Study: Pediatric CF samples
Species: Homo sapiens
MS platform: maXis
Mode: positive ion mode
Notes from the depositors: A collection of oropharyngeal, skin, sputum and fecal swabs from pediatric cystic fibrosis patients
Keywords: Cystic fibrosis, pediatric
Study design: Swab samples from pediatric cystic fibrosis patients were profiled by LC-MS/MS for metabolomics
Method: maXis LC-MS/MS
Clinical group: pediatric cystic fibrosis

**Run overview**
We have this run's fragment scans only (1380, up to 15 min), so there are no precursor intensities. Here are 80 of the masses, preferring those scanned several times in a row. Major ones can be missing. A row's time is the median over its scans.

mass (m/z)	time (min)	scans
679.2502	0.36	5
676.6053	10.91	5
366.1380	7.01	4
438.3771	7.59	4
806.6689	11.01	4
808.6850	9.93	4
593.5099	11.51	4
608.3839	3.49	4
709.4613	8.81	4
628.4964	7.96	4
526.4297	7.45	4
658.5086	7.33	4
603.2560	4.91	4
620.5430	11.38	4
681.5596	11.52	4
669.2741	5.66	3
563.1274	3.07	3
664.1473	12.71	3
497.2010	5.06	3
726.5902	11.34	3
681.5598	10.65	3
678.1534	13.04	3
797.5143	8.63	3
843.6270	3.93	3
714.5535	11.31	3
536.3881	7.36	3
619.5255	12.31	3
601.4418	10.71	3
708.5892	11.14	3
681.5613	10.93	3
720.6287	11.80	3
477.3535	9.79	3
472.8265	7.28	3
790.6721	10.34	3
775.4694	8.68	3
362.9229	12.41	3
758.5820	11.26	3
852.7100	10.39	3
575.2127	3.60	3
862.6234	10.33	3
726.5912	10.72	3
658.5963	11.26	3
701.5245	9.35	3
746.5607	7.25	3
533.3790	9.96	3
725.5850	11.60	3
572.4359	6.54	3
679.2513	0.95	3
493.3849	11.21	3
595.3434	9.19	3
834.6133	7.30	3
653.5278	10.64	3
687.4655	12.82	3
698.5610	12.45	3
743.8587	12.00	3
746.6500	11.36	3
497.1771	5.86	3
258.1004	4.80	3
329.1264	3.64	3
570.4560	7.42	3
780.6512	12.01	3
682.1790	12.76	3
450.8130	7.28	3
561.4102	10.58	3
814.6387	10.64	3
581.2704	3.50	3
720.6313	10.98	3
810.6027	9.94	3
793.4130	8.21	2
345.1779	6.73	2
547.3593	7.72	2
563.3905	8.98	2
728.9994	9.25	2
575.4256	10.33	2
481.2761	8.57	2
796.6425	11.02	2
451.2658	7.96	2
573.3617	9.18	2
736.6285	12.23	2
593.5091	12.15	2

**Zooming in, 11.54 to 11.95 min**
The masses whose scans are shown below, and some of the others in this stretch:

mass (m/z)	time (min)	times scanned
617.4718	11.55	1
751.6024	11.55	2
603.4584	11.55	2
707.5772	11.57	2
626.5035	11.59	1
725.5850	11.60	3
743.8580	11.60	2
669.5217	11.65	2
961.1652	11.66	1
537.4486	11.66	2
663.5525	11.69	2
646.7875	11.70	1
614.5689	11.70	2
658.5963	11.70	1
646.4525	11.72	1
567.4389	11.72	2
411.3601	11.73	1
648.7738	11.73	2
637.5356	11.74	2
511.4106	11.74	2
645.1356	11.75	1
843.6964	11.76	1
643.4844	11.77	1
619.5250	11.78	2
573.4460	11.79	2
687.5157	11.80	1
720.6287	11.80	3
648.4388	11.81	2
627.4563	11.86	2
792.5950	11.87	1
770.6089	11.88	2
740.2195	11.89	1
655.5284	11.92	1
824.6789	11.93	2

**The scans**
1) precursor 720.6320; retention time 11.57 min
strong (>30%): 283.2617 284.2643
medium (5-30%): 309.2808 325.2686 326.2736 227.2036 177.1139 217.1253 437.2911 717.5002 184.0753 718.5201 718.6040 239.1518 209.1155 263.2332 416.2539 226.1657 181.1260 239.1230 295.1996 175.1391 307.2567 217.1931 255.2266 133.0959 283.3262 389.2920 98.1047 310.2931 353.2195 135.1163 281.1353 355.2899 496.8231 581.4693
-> Ion formula probably C41H86NO8+. This scan alone may not settle the call.

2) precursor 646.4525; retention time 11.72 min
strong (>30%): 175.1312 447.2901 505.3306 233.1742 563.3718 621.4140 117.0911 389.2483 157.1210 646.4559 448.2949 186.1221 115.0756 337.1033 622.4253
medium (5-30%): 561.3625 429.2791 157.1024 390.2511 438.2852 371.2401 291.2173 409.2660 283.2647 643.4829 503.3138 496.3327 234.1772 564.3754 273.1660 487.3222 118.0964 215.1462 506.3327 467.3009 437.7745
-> By mass alone: 117.0911 C6H13O2+, 115.0756 C6H11O2+.

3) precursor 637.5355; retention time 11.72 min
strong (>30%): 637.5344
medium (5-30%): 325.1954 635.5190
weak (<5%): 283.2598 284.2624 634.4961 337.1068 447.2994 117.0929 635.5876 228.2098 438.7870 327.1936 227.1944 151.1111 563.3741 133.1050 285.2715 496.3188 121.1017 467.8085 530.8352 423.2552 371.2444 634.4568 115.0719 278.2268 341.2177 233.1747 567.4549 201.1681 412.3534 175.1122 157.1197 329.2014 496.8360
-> Ion formula probably C39H73O6+. This scan alone may not settle the call.

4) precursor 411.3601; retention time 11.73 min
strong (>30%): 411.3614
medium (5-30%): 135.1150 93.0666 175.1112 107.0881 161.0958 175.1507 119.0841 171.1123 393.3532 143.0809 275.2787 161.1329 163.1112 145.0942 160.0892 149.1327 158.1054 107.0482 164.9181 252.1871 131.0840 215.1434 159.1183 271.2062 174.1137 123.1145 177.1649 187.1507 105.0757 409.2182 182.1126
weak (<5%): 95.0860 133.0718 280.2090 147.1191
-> Ion formula probably C29H47O+.

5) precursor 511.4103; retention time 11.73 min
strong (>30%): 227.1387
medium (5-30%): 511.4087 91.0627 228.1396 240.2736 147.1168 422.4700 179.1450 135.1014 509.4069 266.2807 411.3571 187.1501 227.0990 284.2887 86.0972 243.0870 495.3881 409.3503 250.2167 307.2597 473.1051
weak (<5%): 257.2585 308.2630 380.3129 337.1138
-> By mass alone: 147.1168 C11H15+, 135.1014 C6H15O3+.

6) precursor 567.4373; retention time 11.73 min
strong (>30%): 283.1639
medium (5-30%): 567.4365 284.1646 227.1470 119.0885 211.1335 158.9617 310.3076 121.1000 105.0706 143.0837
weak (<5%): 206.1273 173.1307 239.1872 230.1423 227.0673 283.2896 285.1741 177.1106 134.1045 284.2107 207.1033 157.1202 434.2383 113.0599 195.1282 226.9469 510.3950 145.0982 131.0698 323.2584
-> Ion formula probably C37H59O4+. This scan alone may not settle the call. Much of the strong signal is not assigned to this ion.

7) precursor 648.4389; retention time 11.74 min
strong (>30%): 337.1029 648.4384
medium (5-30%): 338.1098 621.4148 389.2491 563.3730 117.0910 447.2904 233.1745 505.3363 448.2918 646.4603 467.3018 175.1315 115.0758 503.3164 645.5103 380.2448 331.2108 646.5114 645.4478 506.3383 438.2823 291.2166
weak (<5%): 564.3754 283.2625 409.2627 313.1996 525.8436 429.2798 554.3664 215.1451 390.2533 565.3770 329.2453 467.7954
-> By mass alone: 117.0910 C6H13O2+, 115.0758 C6H11O2+.

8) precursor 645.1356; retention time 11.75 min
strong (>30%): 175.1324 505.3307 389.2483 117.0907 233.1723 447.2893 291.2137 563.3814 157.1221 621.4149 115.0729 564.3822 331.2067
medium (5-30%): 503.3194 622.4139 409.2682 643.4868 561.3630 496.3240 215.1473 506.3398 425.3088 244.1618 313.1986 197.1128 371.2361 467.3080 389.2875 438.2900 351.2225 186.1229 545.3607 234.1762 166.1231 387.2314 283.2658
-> By mass alone: 157.1221 C9H17O2+, 117.0907 C6H13O2+.

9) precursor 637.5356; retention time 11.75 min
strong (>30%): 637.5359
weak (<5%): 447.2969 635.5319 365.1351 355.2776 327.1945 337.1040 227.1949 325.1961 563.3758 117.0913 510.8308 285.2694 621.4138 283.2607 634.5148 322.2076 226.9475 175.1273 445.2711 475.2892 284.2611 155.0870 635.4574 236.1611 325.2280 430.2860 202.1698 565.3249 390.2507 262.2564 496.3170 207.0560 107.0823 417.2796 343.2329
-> Ion formula probably C39H73O6+. This scan alone may not settle the call.

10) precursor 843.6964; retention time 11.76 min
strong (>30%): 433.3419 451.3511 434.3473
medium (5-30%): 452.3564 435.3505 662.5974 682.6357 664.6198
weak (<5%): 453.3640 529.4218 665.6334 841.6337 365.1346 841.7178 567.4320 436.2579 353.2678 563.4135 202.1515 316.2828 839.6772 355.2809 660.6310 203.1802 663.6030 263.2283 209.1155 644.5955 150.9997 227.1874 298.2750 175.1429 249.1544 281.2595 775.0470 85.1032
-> Ion formula probably C58H92NaO2+. Confidence 0.85.
Fragment ions: 433.3419 = C29H46NaO+; 451.3511 = C29H48NaO2+

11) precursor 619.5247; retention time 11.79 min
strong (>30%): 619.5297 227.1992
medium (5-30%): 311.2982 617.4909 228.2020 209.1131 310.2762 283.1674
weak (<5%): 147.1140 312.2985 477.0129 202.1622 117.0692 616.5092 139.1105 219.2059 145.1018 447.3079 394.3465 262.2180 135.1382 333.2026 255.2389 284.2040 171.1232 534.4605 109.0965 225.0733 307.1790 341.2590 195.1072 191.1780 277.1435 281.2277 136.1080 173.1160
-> Ion formula probably C39H71O5+.
Fragment ions: 117.0692 = C9H9+; 139.1105 = C9H15O+; 227.1992 = C14H27O2+; 283.1674 = C19H23O2+; 619.5297 = C39H71O5+ precursor

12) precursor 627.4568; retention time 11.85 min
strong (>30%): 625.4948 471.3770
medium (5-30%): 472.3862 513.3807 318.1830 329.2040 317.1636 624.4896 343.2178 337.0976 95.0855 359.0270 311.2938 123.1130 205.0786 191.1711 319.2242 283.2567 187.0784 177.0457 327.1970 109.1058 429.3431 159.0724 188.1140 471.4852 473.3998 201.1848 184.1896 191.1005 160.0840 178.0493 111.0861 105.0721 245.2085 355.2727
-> By mass alone: 95.0855 C7H11+.

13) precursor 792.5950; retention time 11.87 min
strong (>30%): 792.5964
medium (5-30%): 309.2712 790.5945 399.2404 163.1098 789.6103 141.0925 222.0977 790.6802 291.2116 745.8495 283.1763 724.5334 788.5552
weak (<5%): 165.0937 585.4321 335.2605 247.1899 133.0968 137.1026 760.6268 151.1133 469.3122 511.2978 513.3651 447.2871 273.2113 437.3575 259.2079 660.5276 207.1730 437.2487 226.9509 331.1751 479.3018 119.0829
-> Ion formula C44H83NNaO9+; adduct and structure open. Another ion of the same compound would help confirm this.

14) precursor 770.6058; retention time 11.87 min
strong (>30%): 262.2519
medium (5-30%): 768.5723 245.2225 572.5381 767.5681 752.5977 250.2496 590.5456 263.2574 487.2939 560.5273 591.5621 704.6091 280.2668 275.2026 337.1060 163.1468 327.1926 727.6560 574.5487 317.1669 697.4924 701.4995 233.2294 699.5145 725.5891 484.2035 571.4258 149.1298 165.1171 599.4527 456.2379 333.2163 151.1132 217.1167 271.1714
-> Mass differences fit H2O to 752.5977, C6H12O6 to 590.5456. By mass alone: 163.1468 C12H19+.

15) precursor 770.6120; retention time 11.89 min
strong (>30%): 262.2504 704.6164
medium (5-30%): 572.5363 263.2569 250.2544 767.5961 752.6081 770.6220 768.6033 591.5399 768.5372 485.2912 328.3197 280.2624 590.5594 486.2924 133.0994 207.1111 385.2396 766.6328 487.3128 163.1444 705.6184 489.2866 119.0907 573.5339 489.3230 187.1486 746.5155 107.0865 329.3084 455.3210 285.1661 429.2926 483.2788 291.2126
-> Ion formula C44H84NO9+; adduct and structure open.

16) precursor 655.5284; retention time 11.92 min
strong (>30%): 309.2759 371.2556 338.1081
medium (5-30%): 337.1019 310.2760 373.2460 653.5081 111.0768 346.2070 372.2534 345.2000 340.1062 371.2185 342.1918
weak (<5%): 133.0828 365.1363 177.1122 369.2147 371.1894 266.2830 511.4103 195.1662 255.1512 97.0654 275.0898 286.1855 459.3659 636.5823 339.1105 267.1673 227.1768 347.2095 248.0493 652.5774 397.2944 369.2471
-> Ion formula probably C42H71O5+. This scan alone may not settle the call.

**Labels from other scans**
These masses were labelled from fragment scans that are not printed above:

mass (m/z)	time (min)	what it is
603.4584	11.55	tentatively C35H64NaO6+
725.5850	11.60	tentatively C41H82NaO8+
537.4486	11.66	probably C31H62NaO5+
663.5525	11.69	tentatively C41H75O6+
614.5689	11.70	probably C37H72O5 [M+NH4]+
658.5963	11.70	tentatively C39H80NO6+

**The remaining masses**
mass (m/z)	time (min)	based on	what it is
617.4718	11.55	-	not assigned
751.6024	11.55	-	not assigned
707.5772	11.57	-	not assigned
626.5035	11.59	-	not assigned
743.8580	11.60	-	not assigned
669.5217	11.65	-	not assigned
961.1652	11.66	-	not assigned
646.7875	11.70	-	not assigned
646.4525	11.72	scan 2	not assigned
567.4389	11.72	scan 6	tentatively C37H59O4+ (the spectrum may be mixed)
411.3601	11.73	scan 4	tentatively C29H47O+
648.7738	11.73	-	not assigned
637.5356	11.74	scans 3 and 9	tentatively C39H73O6+
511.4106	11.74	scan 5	not assigned
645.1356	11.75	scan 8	not assigned
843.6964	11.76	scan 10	tentatively C58H92NaO2+
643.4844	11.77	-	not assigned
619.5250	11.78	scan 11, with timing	tentatively C39H71O5+, though it may just be [M+Na]+ of the molecule that gives 614.5689 (C37H72O5)
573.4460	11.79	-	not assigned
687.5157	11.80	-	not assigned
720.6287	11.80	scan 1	tentatively C41H86NO8+
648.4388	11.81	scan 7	not assigned
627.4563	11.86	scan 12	not assigned
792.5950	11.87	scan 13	probably C44H83NNaO9+
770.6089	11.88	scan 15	probably C44H84NO9+
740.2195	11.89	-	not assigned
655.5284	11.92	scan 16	tentatively C42H71O5+
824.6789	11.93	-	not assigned